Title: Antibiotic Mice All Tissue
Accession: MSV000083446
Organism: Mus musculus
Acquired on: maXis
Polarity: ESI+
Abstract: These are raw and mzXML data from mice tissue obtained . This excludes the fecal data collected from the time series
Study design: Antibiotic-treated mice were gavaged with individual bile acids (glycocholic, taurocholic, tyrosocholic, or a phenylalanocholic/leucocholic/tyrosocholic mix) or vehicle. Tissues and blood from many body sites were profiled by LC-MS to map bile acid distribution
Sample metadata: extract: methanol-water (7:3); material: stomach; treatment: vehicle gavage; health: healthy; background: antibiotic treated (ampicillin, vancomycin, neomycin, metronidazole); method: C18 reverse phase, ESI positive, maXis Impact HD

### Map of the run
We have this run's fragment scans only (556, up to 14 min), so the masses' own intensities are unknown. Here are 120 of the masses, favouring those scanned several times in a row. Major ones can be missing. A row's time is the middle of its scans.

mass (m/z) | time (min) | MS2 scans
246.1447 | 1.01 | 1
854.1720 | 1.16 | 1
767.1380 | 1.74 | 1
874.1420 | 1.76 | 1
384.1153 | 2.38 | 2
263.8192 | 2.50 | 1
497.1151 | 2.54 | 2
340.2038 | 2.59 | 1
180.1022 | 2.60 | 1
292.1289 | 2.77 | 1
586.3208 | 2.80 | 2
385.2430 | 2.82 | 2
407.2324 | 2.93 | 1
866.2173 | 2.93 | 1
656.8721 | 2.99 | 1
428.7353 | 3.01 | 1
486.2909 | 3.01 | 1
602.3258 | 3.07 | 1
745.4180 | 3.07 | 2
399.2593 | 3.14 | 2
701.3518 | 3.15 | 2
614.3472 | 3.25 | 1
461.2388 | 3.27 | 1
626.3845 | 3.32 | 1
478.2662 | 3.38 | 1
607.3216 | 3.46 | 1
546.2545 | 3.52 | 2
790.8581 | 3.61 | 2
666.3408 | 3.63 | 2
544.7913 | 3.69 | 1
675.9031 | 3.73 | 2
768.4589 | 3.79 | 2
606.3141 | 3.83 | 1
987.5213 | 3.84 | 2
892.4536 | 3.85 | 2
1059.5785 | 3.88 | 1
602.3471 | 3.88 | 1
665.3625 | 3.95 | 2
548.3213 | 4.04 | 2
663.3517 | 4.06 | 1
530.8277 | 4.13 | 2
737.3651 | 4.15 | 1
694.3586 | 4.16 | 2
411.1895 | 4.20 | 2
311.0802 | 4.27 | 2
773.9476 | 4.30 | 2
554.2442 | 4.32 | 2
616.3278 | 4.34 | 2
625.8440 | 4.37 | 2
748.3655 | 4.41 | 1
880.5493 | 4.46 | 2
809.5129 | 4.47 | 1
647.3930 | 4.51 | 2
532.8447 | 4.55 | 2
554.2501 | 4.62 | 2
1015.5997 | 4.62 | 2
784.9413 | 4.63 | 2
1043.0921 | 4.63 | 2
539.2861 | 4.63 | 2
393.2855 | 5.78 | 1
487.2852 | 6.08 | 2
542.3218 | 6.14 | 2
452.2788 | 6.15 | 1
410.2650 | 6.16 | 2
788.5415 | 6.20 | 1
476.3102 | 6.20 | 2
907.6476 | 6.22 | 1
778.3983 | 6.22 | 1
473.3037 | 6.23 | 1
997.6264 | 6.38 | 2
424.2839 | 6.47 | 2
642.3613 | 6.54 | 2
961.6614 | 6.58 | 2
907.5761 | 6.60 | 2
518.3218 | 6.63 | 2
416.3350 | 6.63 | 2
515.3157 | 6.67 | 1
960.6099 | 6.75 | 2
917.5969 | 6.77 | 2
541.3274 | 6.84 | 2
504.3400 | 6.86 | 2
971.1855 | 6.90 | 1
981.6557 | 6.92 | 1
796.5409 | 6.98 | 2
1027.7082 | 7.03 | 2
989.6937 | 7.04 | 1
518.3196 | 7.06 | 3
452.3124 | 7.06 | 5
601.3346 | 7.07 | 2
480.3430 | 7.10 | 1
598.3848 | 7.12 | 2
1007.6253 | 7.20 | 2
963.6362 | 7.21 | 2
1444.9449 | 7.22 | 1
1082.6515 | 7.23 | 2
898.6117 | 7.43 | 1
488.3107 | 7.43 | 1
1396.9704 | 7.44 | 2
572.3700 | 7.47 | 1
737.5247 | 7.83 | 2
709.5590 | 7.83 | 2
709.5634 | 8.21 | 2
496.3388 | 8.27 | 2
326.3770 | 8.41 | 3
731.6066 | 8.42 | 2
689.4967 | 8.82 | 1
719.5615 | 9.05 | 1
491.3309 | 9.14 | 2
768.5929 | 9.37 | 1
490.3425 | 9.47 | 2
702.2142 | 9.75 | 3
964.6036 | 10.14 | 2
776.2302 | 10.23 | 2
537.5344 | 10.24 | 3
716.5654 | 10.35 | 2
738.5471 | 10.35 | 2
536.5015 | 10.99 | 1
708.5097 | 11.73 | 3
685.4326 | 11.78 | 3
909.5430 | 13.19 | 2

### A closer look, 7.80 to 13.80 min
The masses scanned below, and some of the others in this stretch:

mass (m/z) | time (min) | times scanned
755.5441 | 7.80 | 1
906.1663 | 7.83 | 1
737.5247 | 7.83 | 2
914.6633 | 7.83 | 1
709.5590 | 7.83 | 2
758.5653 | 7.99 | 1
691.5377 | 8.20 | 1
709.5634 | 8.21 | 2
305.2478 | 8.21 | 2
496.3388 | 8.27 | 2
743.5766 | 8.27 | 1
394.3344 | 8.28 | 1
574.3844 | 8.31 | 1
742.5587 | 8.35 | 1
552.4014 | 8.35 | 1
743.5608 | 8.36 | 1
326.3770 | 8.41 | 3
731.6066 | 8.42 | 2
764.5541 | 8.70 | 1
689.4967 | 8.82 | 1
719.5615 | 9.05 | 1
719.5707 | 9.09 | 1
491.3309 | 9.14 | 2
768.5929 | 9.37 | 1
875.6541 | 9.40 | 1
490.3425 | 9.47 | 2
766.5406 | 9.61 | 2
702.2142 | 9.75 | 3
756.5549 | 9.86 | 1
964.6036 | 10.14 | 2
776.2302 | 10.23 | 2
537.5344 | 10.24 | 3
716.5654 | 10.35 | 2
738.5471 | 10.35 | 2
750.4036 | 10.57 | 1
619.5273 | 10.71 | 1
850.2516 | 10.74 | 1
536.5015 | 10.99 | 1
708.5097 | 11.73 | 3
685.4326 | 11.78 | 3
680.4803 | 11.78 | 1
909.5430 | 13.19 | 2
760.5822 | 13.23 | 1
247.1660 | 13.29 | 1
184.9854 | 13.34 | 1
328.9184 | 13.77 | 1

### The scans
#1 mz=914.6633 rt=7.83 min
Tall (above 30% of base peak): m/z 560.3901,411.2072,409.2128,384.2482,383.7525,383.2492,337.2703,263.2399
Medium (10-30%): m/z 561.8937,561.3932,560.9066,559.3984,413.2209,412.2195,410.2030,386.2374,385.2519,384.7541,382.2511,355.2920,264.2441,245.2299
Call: No annotation.

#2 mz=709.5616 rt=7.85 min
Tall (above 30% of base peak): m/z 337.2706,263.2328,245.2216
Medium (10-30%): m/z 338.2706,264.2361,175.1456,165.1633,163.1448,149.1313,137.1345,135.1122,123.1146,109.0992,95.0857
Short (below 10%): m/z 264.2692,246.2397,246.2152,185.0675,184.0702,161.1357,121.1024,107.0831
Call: Best ion formula, uncertain: C42H77O8+. This scan alone may not settle the call. Some main peaks are unassigned, so the spectrum may be mixed.

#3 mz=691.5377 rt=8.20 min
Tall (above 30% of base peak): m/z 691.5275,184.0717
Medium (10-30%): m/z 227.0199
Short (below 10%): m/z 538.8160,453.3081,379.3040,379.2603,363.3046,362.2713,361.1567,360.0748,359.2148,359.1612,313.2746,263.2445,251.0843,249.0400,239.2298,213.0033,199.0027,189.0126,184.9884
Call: Tentatively the lipid SM 32:1;O3 (C37H75N2O7P, [M+H]+). (p = 0.59).
Peak assignments:
184.0717 = C5H15NO4P+
363.3046 = C27H39+
453.3081 = C21H46N2O6P+

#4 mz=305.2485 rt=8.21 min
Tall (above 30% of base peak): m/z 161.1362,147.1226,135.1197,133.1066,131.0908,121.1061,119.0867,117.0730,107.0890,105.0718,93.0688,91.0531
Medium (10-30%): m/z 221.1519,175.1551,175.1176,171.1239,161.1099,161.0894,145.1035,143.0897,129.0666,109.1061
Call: Best ion formula, uncertain: C20H33O2+. Some main peaks are unassigned, so the spectrum may be mixed.

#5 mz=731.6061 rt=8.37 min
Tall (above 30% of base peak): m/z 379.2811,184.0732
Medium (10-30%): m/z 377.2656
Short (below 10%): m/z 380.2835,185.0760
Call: Composition C41H84N2O6P+; not identified further.

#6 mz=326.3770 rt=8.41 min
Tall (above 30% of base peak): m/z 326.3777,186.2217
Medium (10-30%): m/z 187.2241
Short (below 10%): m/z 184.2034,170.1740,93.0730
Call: Composition C22H48N+; not identified further. (p = 0.97). Likely class: Organonitrogen compounds. This scan alone may not settle the call.
Peak assignments:
186.2217 = C12H28N+
326.3777 = precursor

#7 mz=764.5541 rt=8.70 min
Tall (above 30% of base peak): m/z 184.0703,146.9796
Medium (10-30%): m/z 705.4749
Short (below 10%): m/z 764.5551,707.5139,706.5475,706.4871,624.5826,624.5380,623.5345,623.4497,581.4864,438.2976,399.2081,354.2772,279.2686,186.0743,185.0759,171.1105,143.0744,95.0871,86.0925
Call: Best ion formula, uncertain: C42H80NNaO7P+. (p = 0.64).
Peak assignments:
279.2686 = C19H35O+
764.5551 = precursor

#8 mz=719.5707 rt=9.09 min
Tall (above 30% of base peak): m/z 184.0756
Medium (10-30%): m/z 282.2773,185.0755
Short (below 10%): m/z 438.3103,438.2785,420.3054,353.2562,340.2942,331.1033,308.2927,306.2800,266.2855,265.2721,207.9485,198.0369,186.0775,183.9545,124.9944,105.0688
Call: Best ion formula, uncertain: C39H80N2O7P+. (p = 0.73).
Peak assignments:
105.0688 = C8H9+
184.0756 = C12H10NO+
282.2773 = C18H36NO+
306.2800 = C20H36NO+

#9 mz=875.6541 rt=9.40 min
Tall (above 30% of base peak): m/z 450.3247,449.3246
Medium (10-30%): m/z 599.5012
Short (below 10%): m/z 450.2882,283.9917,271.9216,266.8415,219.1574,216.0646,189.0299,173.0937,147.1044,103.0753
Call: Best ion formula, uncertain: C50H92NaO10+.
Peak assignments:
103.0753 = C5H11O2+
173.0937 = C10H14NaO+
219.1574 = C11H23O4+

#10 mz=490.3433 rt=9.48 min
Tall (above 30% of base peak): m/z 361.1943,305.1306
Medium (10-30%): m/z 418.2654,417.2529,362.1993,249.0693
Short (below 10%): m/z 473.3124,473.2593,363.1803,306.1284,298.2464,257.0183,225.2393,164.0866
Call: Best ion formula, uncertain: C29H49NO3P+. (p = 0.52).
Ranked candidates for C29H45O3P [M+NH4]+:
CC(C)(C)c1ccc(OP(C)(=O)Oc2ccc(C(C)(C)C)cc2C(C)(C)C)c(C(C)(C)C)c1 0.24
bis(2,4-ditert-butylphenyl) methyl phosphite, COP(Oc1ccc(C(C)(C)C)cc1C(C)(C)C)Oc1ccc(C(C)(C)C)cc1C(C)(C)C 0.07
not listed 0.69
Peak assignments:
305.1306 = C17H22O3P+
361.1943 = C21H30O3P+
417.2529 = C25H38O3P+ loss of C4H11N

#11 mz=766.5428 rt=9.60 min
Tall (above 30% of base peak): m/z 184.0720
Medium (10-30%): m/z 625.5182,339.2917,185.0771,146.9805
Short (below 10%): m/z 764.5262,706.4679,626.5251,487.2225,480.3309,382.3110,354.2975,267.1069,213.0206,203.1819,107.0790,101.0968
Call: Best ion formula, uncertain: C43H77NO8P+. (p = 0.82). Likely class: Glycerophospholipids. This scan alone may not settle the call.
Peak assignments:
101.0968 = C6H13O+
184.0720 = C5H15NO4P+
339.2917 = C24H37N+•
354.2975 = C21H40NO3+
382.3110 = C26H40NO+
625.5182 = C41H69O4+
626.5251 = C37H73NO4P+

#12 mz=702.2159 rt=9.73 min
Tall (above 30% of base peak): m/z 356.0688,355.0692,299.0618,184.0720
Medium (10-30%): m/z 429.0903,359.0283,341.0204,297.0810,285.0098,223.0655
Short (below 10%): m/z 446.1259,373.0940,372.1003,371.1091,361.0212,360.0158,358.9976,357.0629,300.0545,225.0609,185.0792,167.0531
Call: Reads as siloxane background ion. (p = 0.95)

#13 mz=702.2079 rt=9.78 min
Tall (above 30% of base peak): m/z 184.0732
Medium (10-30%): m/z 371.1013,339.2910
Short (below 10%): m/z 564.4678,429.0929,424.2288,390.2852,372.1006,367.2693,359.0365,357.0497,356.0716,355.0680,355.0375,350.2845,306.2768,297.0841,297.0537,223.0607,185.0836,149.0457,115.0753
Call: Reads as siloxane background ion. This scan alone may not settle the call. (p = 0.93)

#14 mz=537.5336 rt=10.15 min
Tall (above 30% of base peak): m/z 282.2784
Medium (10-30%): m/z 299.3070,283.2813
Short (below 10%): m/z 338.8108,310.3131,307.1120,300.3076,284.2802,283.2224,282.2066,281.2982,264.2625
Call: [M+H]+ of C34H68N2O2; a weak lead is N-[2-(hexadecanoylamino)ethyl]hexadecanamide, CCCCCCCCCCCCCCCC(=O)NCCNC(=O)CCCCCCCCCCCCCCC or something close to it. (p = 0.67). Likely class: Fatty Acyls.
Peak assignments:
282.2784 = C18H36NO+
299.3070 = C18H39N2O+

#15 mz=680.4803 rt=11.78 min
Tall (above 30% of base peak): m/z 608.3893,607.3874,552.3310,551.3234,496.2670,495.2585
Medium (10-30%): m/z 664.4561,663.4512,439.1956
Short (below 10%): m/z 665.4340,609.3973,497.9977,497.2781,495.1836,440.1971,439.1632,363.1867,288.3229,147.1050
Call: Likely Tris(2,4-di-tert-butylphenyl)phosphate, CC(C)(C)c1ccc(OP(=O)(Oc2ccc(C(C)(C)C)cc2C(C)(C)C)Oc2ccc(C(C)(C)C)cc2C(C)(C)C)c(C(C)(C)C)c1 (C42H63O4P, [M+NH4]+). (p = 0.80). Likely class: Organic phosphoric acids and derivatives.
Ranked candidates for C42H63O4P [M+NH4]+:
Tris(2,4-di-tert-butylphenyl)phosphate, CC(C)(C)c1ccc(OP(=O)(Oc2ccc(C(C)(C)C)cc2C(C)(C)C)Oc2ccc(C(C)(C)C)cc2C(C)(C)C)c(C(C)(C)C)c1 0.80
not listed 0.20
Peak assignments:
551.3234 = C34H48O4P+
552.3310 = C34H49O4P+•
607.3874 = C38H56O4P+ loss of C4H11N
663.4512 = C42H64O4P+ loss of NH3
664.4561 = C42H65O4P+•

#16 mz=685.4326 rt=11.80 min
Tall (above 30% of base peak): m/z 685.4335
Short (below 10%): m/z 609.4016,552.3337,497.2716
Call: Elutes with scan 15, and the two masses fit one molecule, C42H63O4P, as [M+NH4]+ there and [M+Na]+ here. The ion is then C42H63NaO4P+.

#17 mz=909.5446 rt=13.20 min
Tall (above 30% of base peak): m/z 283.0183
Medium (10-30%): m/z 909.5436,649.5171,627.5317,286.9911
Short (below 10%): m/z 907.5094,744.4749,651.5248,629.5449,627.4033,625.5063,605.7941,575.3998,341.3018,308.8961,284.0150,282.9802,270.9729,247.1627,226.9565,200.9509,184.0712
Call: Tentatively the lipid PI 38:4 (C47H83O13P, [M+Na]+). (p = 0.51).
Peak assignments:
286.9911 = C8H9NaO8P+
341.3018 = C21H41O3+
909.5436 = precursor

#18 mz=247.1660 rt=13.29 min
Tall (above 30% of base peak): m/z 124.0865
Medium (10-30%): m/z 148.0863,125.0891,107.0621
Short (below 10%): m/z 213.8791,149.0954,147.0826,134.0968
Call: Best ion formula, uncertain: C12H19N6+. (p = 0.74).
Peak assignments:
124.0865 = C6H10N3+
148.0863 = C8H10N3+ loss of C4H9N3

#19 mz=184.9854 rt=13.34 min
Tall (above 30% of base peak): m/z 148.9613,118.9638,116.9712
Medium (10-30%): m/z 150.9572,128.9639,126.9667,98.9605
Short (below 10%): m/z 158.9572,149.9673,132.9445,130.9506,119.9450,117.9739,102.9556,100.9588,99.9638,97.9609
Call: Reads as inorganic or metal-containing ion. (p = 0.80)

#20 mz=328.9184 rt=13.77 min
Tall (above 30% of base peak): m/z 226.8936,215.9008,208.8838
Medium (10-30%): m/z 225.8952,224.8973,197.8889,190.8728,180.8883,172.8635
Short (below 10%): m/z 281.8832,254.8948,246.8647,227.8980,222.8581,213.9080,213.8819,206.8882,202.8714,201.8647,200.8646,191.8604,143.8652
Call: Reads as inorganic or metal-containing ion. (p = 0.80)

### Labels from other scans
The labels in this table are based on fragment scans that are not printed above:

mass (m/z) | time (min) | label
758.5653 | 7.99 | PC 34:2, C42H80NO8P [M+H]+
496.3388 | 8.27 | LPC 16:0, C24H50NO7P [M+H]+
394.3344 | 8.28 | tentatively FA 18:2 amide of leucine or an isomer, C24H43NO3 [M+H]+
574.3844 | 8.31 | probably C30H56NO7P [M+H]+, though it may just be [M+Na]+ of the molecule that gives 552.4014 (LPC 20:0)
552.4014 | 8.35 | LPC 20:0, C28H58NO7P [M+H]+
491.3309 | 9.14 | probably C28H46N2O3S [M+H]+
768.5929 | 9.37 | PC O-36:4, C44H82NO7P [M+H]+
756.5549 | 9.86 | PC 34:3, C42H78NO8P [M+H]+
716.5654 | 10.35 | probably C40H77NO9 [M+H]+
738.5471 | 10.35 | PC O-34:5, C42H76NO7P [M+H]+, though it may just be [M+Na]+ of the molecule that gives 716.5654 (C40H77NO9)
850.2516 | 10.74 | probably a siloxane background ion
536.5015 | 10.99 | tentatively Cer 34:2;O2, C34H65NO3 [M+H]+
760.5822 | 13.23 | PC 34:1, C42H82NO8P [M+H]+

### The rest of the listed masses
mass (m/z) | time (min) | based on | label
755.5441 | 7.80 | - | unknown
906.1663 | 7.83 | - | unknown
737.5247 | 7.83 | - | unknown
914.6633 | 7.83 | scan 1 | unknown
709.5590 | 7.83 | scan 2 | tentatively C42H77O8+ (the spectrum may be mixed)
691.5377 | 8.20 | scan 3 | tentatively SM 32:1;O3, C37H75N2O7P [M+H]+
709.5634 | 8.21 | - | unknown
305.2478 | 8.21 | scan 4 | tentatively C20H33O2+ (the spectrum may be mixed)
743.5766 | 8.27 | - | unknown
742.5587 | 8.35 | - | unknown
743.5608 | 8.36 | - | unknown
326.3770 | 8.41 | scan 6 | probably C22H48N+
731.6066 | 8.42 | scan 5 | probably C41H84N2O6P+
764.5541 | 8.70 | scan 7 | tentatively C42H80NNaO7P+
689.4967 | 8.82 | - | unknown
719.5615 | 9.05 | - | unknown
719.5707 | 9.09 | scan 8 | tentatively C39H80N2O7P+
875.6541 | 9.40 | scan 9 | tentatively C50H92NaO10+
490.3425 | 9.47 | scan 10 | tentatively C29H49NO3P+
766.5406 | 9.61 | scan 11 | tentatively C43H77NO8P+
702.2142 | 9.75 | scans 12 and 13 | probably a siloxane background ion
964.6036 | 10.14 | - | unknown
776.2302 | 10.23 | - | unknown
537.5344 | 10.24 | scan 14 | tentatively N-[2-(hexadecanoylamino)ethyl]hexadecanamide or an isomer, C34H68N2O2 [M+H]+, usually a lab contaminant
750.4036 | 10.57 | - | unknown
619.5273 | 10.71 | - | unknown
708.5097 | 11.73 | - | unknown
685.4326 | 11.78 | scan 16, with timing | probably [M+Na]+ of the molecule that gives 680.4803 (likely Tris(2,4-di-tert-butylphenyl)phosphate), usually a lab contaminant
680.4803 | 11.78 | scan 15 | likely Tris(2,4-di-tert-butylphenyl)phosphate, C42H63O4P [M+NH4]+, usually a lab contaminant
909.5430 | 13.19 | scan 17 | tentatively PI 38:4, C47H83O13P [M+Na]+
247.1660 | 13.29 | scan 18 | tentatively C12H19N6+
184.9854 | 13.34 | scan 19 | probably an inorganic or metal-containing ion
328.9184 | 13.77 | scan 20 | probably an inorganic or metal-containing ion

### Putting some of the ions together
- At 11.78 min, 2 masses probably come from one molecule, likely Tris(2,4-di-tert-butylphenyl)phosphate (C42H63O4P), usually a lab contaminant: 680.4803 [M+NH4]+ and 685.4326 [M+Na]+.